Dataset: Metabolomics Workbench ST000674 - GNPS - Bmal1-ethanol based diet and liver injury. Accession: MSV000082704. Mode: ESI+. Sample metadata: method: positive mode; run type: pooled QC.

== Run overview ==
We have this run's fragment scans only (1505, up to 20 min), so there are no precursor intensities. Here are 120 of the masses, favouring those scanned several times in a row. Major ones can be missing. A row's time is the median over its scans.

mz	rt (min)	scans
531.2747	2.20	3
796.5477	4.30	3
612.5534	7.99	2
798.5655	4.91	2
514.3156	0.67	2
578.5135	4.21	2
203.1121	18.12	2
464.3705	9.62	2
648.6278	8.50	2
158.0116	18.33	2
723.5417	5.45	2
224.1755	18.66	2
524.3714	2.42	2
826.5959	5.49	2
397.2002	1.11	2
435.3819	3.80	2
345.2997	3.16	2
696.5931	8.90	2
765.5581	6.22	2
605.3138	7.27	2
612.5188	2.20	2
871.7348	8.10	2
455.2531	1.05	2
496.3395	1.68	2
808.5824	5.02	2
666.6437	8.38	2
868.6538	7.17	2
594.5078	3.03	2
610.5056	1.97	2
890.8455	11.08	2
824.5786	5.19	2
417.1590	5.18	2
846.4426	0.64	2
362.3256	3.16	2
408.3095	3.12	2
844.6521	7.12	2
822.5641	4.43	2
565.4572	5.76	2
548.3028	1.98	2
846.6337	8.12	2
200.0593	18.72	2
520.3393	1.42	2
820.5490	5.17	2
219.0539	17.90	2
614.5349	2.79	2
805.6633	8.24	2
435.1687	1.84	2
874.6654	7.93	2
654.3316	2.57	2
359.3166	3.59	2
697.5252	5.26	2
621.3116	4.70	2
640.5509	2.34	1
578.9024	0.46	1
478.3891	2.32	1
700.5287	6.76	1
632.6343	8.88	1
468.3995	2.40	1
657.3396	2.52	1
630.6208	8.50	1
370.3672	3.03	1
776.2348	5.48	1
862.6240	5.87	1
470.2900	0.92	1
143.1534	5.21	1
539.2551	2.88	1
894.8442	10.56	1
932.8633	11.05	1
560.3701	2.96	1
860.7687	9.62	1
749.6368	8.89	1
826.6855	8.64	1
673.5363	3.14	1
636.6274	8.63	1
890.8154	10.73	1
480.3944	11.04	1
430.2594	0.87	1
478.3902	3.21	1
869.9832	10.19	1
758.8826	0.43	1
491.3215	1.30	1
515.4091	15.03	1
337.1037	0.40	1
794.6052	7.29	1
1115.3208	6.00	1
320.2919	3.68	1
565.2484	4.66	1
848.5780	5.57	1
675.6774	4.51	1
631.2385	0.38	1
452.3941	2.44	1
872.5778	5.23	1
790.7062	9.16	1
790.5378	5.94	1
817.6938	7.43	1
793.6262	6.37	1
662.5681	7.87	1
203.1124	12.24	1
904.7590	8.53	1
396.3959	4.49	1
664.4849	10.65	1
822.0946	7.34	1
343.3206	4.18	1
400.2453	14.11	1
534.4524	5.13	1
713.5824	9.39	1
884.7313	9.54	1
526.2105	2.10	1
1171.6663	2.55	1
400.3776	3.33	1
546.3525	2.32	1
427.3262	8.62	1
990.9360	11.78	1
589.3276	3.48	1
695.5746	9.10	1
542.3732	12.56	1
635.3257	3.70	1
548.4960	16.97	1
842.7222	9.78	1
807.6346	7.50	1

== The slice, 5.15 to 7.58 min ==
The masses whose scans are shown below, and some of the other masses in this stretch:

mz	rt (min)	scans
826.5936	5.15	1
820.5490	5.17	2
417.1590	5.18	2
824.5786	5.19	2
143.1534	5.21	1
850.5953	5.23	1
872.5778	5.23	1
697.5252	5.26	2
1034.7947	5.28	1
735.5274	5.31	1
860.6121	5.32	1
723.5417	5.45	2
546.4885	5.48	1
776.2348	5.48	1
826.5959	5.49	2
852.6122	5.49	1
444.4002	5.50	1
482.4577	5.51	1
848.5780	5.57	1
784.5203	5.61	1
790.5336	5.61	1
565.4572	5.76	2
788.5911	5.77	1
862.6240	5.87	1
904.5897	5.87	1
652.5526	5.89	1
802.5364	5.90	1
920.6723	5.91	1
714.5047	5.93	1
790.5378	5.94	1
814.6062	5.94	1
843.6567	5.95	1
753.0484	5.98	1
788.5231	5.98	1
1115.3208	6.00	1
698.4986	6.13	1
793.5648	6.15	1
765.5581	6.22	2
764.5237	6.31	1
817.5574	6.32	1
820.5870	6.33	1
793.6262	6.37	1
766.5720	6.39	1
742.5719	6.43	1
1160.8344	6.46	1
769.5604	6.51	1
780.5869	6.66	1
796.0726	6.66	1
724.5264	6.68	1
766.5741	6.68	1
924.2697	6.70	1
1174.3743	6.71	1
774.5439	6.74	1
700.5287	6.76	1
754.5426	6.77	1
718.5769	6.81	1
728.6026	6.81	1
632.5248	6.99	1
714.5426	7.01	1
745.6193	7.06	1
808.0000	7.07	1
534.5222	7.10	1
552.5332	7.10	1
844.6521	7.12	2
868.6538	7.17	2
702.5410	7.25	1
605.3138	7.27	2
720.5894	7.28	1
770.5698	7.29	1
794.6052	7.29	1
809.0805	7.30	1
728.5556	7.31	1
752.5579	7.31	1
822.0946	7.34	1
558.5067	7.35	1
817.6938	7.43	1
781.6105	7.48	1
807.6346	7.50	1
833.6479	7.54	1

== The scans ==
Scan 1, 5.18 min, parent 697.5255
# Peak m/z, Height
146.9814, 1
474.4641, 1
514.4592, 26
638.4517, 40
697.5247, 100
Lipid SM 32:1;O2 (C37H75N2O6P, [M+Na]+); chains and positions are not fixed. (p = 0.96).
Peaks: m/z 638.4517 C34H66NNaO6P+ (loss of C3H9N) | m/z 697.5247 precursor

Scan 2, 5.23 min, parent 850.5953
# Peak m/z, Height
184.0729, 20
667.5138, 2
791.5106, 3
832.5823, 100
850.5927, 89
Probably PC 40:6;O, C48H84NO9P, as [M+H]+. (p = 0.86).
Peaks: m/z 184.0729 C5H15NO4P+ | m/z 832.5823 C48H83NO8P+ (loss of H2O) | m/z 850.5927 precursor

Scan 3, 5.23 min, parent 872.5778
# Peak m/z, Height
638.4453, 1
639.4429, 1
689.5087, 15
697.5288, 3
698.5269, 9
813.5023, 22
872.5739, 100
Appears at about the same time as scan 2, and together they fit one molecule, C48H84NO9P, as [M+H]+ there and [M+Na]+ here. Probably PC 40:6;O, C48H84NO9P, as [M+Na]+. A better scan would help confirm this. (p = 0.77).
Peaks: m/z 813.5023 C45H75NaO9P+ (loss of C3H9N) | m/z 872.5739 precursor

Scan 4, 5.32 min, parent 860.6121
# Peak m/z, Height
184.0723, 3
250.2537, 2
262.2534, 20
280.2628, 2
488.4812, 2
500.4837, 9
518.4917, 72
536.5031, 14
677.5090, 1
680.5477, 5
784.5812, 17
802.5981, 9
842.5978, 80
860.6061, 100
Tentatively the lipid Hex2Cer 34:2;O2 (C46H85NO13, [M+H]+). (p = 0.81).
Peaks: m/z 262.2534 C18H32N+ | m/z 500.4837 C34H62NO+ | m/z 518.4917 C34H64NO2+ | m/z 536.5031 C34H66NO3+ | m/z 680.5477 C40H74NO7+ | m/z 784.5812 C40H82NO13+ (loss of C6H4) | m/z 842.5978 C46H84NO12+ (loss of H2O) | m/z 860.6061 precursor

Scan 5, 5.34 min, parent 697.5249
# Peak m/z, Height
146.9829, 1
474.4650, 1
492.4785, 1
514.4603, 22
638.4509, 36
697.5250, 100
Lipid SM 32:1;O2 (C37H75N2O6P, [M+Na]+); chains and positions are not fixed. (p = 0.97).
Peaks: m/z 638.4509 C34H66NNaO6P+ (loss of C3H9N) | m/z 697.5250 precursor

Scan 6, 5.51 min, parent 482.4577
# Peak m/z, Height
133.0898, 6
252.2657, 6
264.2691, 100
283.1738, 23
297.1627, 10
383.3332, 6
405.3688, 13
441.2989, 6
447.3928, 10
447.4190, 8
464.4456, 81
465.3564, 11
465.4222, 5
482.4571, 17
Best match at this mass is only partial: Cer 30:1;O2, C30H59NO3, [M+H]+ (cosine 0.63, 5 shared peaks). Candidate ion formulas, none certain: C30H60NO3+, score 0.97. Top candidate: [M+H]+ of C30H59NO3. If C30H60NO3+: peaks explained: 464.4456 C30H58NO2+, 447.4190 C30H55O2+, 264.2691 C18H34N+.

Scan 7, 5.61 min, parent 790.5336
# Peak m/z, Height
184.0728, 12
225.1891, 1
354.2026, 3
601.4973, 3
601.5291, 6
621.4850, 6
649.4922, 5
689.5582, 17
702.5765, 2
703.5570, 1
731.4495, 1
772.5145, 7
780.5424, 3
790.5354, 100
Level 4: C45H77NO8P+.
Peaks: m/z 184.0728 C5H15NO4P+ | m/z 354.2026 C15H33NO6P+ | m/z 790.5354 precursor

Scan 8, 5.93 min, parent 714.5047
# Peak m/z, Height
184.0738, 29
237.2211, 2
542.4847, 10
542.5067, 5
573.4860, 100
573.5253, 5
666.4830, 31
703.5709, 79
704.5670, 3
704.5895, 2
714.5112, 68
Tentative composition C39H73NO8P+. (p = 0.80).
Peaks: m/z 184.0738 C5H15NO4P+ | m/z 573.4860 C37H65O4+ | m/z 573.5253 C38H69O3+ | m/z 666.4830 C38H69NO6P+ (loss of CH4O2) | m/z 714.5112 precursor

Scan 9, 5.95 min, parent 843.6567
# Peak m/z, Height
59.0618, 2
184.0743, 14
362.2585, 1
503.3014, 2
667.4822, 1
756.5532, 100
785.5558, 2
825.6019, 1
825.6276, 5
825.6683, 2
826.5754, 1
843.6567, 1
C47H92N2O8P+; most likely C47H88NO8P as [M+NH4]+. No structure assigned. (p = 0.81).
Peaks: m/z 184.0743 C5H15NO4P+ | m/z 756.5532 C42H79NO8P+ (loss of C5H13N) | m/z 843.6567 precursor

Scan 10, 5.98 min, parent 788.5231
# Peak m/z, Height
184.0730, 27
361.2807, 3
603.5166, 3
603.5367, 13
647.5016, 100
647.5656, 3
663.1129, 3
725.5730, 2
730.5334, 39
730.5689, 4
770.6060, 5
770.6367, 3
Composition C45H75NO8P+; not identified further.

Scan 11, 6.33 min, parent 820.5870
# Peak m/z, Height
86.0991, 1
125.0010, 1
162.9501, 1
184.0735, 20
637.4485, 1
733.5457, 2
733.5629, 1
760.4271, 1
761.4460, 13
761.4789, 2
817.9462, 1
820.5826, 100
Tentative composition C47H83NO8P+. (p = 0.82).
Peaks: m/z 184.0735 C5H15NO4P+ | m/z 820.5826 precursor

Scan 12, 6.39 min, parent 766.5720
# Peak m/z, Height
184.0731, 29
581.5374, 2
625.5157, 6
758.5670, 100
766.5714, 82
Composition C44H81NO7P+; not identified further.

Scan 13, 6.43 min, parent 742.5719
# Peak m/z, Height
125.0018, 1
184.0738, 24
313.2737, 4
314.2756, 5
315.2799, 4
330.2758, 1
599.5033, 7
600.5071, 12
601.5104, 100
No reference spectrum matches. Candidate ion formulas, none certain: C42H81NO7P+, score 0.54; C40H82NNaO7P+, score 0.10. Top candidate: [M+H]+ of C42H80NO7P. If C42H81NO7P+: assigned ions: 599.5033 C39H67O4+, 313.2737 C19H37O3+, 184.0738 C5H15NO4P+.

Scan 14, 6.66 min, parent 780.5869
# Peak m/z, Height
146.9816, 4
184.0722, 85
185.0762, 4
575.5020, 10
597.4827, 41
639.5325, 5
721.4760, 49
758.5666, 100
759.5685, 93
Tentative composition C43H84NNaO7P+. This spectrum alone may not be enough to confirm it.

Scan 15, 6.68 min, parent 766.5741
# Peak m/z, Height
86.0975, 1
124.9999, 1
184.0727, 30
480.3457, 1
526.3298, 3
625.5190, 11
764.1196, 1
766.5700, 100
ether phosphatidylcholine; PC O-36:5; C44H80NO7P; [M+H]+. Sum composition; the individual chains are not resolved.
Peaks: m/z 184.0727 C5H15NO4P+ | m/z 526.3298 C28H49NO6P+ | m/z 766.5700 precursor

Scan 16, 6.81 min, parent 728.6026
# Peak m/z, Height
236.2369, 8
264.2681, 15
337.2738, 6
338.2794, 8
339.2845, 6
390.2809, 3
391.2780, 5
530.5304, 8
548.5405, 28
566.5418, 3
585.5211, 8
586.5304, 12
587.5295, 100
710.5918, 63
Tentative composition C42H82NO8+. (p = 0.88). Class: Sphingolipids.
Peaks: m/z 236.2369 C16H30N+ | m/z 264.2681 C18H34N+ | m/z 337.2738 C21H37O3+ | m/z 530.5304 C36H68NO+ | m/z 548.5405 C36H70NO2+ | m/z 585.5211 C39H69O3+ | m/z 586.5304 C39H70O3+• | m/z 710.5918 C42H80NO7+ (loss of H2O)

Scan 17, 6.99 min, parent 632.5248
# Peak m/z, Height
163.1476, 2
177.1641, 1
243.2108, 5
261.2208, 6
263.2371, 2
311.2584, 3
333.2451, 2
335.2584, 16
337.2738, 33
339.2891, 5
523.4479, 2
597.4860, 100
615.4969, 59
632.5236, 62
DG 18:2_18:3, C39H66O5, [M+NH4]+; diacylglycerol by its class-specific fragments.
Peaks: m/z 243.2108 C18H27+ | m/z 261.2208 C18H29O+ | m/z 335.2584 C21H35O3+ | m/z 337.2738 C21H37O3+ | m/z 339.2891 C21H39O3+ | m/z 597.4860 C39H65O4+ (loss of H2O + NH3) | m/z 615.4969 C39H67O5+ (loss of NH3) | m/z 632.5236 precursor

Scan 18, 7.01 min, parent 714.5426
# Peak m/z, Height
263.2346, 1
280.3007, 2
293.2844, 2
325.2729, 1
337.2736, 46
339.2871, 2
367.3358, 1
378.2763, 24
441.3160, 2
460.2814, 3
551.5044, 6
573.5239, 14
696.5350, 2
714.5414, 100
Tentative composition C40H77NO7P+.
Peaks: m/z 280.3007 C19H38N+ | m/z 293.2844 C20H37O+ | m/z 337.2736 C21H37O3+ | m/z 378.2763 C19H41NO4P+ | m/z 441.3160 C25H46O4P+ | m/z 460.2814 C23H43NO6P+ | m/z 551.5044 C35H67O4+ | m/z 573.5239 C38H69O3+ | m/z 696.5350 C40H75NO6P+ (loss of H2O) | m/z 714.5414 precursor

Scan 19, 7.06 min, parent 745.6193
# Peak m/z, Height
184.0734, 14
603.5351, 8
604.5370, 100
C42H86N2O6P+; most likely C42H85N2O6P as [M+H]+. No structure assigned. (p = 0.95). Class: Sphingolipids.
Peaks: m/z 184.0734 C5H15NO4P+

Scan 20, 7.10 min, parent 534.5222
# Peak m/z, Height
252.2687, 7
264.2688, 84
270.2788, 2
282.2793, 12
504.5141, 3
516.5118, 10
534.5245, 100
Composition C35H68NO2+; not identified further. (p = 1.00). Class: Sphingolipids.
Peaks: m/z 252.2687 C17H34N+ | m/z 264.2688 C18H34N+ | m/z 282.2793 C18H36NO+ | m/z 516.5118 C35H66NO+ (loss of H2O) | m/z 534.5245 precursor

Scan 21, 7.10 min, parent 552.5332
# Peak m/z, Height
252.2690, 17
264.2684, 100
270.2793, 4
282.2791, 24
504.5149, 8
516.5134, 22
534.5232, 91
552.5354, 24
Level 3: Cer 18:1;O2/17:0 | C35H69NO3 | [M+H]+.
Peaks: m/z 252.2690 C17H34N+ | m/z 264.2684 C18H34N+ | m/z 282.2791 C18H36NO+ | m/z 504.5149 C34H66NO+ (loss of CH4O2) | m/z 516.5134 C35H66NO+ (loss of 2 H2O) | m/z 534.5232 C35H68NO2+ (loss of H2O) | m/z 552.5354 precursor

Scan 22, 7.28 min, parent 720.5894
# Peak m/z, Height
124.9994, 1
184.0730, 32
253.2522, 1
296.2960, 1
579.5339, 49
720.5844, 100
[M+H]+ of PC O-32:0, C40H82NO7P (rule-based lipid annotation).
Peaks: m/z 184.0730 C5H15NO4P+ | m/z 579.5339 C37H71O4+ | m/z 720.5844 precursor

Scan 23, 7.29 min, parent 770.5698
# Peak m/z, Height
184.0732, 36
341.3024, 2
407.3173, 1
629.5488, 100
Composition C43H81NO8P+; not identified further. (p = 1.00).
Peaks: m/z 184.0732 C5H15NO4P+ | m/z 629.5488 C41H73O4+

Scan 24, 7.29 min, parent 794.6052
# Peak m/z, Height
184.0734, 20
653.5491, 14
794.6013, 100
Probably PC O-38:5, C46H84NO7P, as [M+H]+. (p = 0.83).
Peaks: m/z 184.0734 C5H15NO4P+ | m/z 794.6013 precursor

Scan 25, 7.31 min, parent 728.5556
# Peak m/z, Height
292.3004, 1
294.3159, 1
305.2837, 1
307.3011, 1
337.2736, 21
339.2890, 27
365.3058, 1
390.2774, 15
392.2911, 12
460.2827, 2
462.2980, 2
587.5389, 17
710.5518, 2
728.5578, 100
C41H79NO7P+; most likely C41H78NO7P as [M+H]+. No structure assigned. (p = 0.99). Class: Glycerophospholipids.
Peaks: m/z 307.3011 C21H39O+ | m/z 337.2736 C21H37O3+ | m/z 339.2890 C21H39O3+ | m/z 392.2911 C20H43NO4P+ | m/z 460.2827 C23H43NO6P+ | m/z 462.2980 C23H45NO6P+ | m/z 587.5389 C39H71O3+ | m/z 710.5518 C41H77NO6P+ (loss of H2O) | m/z 728.5578 precursor

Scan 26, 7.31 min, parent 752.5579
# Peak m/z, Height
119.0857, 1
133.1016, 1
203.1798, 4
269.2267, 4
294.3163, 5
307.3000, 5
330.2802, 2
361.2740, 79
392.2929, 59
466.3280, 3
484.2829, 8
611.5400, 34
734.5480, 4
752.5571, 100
Lipid PE O-38:5 (C43H78NO7P, [M+H]+); chains and positions are not fixed. (p = 0.99).
Peaks: m/z 203.1798 C15H23+ | m/z 269.2267 C20H29+ | m/z 294.3163 C20H40N+ | m/z 307.3000 C21H39O+ | m/z 361.2740 C23H37O3+ | m/z 484.2829 C25H43NO6P+ | m/z 611.5400 C41H71O3+ | m/z 734.5480 C43H77NO6P+ (loss of H2O) | m/z 752.5571 precursor

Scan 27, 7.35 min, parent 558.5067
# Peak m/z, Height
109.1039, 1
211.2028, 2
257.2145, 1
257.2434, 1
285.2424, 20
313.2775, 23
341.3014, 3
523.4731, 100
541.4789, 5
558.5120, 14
Tentative composition C33H68NO5+.
Peaks: m/z 285.2424 C17H33O3+ | m/z 523.4731 C33H63O4+ (loss of H2O + NH3) | m/z 558.5120 precursor

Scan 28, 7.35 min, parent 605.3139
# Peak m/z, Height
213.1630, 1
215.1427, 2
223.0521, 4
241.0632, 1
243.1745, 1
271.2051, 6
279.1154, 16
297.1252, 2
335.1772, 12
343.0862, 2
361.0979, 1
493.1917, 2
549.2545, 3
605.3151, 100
C33H50O6P2, seen as [M+H]+. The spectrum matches Bis (2,4-di-tert-butylphenyl) pentaerythritol diphosphite, CC(C)(C)c1ccc(OP2OCC3(CO2)COP(Oc2ccc(C(C)(C)C)cc2C(C)(C)C)OC3)c(C(C)(C)C)c1 (MSI level 2).
Peaks: m/z 213.1630 C16H21+ | m/z 215.1427 C15H19O+ | m/z 223.0521 C11H12O3P+ | m/z 243.1745 C17H23O+ | m/z 271.2051 C19H27O+ | m/z 605.3151 precursor

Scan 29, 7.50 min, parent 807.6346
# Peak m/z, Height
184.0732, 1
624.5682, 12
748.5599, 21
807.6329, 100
Lipid SM 40:2;O2 (C45H89N2O6P, [M+Na]+); chains and positions are not fixed. (p = 0.99).
Peaks: m/z 748.5599 C42H80NNaO6P+ (loss of C3H9N) | m/z 807.6329 precursor

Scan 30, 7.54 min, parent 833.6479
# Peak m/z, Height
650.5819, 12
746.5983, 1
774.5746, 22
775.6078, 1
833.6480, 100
Lipid SM 42:3;O2 (C47H91N2O6P, [M+Na]+); chains and positions are not fixed. (p = 0.97).
Peaks: m/z 774.5746 C44H82NNaO6P+ (loss of C3H9N) | m/z 833.6480 precursor

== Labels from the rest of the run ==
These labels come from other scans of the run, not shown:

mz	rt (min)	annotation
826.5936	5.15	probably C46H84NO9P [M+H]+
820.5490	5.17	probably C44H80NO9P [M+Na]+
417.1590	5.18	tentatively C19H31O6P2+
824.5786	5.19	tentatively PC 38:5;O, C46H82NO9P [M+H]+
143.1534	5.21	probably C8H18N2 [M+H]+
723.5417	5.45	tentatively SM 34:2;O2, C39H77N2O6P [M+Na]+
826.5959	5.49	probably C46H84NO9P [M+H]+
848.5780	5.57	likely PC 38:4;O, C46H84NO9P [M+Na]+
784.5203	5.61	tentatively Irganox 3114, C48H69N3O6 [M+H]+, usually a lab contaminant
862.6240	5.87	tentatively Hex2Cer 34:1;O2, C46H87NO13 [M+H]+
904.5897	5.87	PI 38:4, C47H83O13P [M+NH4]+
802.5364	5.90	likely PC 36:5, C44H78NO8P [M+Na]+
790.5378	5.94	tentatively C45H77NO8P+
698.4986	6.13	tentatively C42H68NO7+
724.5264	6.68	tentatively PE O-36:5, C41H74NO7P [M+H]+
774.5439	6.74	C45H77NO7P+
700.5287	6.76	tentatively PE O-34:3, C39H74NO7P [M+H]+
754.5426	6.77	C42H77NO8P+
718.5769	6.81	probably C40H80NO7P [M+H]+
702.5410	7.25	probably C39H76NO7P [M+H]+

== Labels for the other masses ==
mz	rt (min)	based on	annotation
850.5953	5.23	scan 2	likely PC 40:6;O, C48H84NO9P [M+H]+
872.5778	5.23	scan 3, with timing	probably [M+Na]+ of the molecule that gives 850.5953 (likely PC 40:6;O)
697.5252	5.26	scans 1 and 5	SM 32:1;O2, C37H75N2O6P [M+Na]+
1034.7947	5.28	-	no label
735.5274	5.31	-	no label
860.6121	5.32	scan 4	tentatively Hex2Cer 34:2;O2, C46H85NO13 [M+H]+
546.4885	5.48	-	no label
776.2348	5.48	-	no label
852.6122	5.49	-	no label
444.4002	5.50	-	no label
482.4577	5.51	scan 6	no label
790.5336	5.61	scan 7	C45H77NO8P+
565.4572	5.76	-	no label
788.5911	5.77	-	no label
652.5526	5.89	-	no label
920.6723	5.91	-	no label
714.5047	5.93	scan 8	tentatively C39H73NO8P+
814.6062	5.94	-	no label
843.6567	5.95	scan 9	probably C47H88NO8P [M+NH4]+
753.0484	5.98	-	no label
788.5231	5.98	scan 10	probably C45H75NO8P+
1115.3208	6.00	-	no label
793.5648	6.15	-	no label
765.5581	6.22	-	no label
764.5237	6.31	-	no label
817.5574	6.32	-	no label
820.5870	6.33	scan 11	tentatively C47H83NO8P+
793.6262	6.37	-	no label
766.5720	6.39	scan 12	probably C44H81NO7P+
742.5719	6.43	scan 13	no label
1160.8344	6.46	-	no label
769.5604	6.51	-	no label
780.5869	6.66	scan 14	tentatively C43H84NNaO7P+
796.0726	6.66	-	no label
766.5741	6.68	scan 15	PC O-36:5, C44H80NO7P [M+H]+
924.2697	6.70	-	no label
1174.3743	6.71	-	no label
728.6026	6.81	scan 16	tentatively C42H82NO8+
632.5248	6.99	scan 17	DG 18:2_18:3, C39H66O5 [M+NH4]+
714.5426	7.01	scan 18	tentatively C40H77NO7P+
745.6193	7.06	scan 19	probably C42H85N2O6P [M+H]+
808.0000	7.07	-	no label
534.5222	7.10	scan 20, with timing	probably [M+H-H2O]+ of the molecule that gives 552.5332 (Cer 18:1;O2/17:0)
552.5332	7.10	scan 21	Cer 18:1;O2/17:0, C35H69NO3 [M+H]+
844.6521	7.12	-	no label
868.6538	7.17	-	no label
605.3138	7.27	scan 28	putatively Bis (2,4-di-tert-butylphenyl) pentaerythritol diphosphite, C33H50O6P2 [M+H]+, usually a lab contaminant
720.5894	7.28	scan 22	PC O-32:0, C40H82NO7P [M+H]+
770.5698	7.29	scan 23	C43H81NO8P+
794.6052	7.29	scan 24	likely PC O-38:5, C46H84NO7P [M+H]+
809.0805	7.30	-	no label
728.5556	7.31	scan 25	probably C41H78NO7P [M+H]+
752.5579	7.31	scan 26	PE O-38:5, C43H78NO7P [M+H]+
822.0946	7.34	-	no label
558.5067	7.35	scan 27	tentatively C33H68NO5+
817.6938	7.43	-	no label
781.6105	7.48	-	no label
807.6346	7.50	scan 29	SM 40:2;O2, C45H89N2O6P [M+Na]+
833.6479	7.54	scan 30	SM 42:3;O2, C47H91N2O6P [M+Na]+

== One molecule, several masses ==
- At 5.23 min, 2 masses probably come from one molecule, likely PC 40:6;O (C48H84NO9P): 850.5953 [M+H]+ and 872.5778 [M+Na]+.
- At 7.10 min, 2 masses probably come from one molecule, Cer 18:1;O2/17:0 (C35H69NO3): 552.5332 [M+H]+ and 534.5222 [M+H-H2O]+.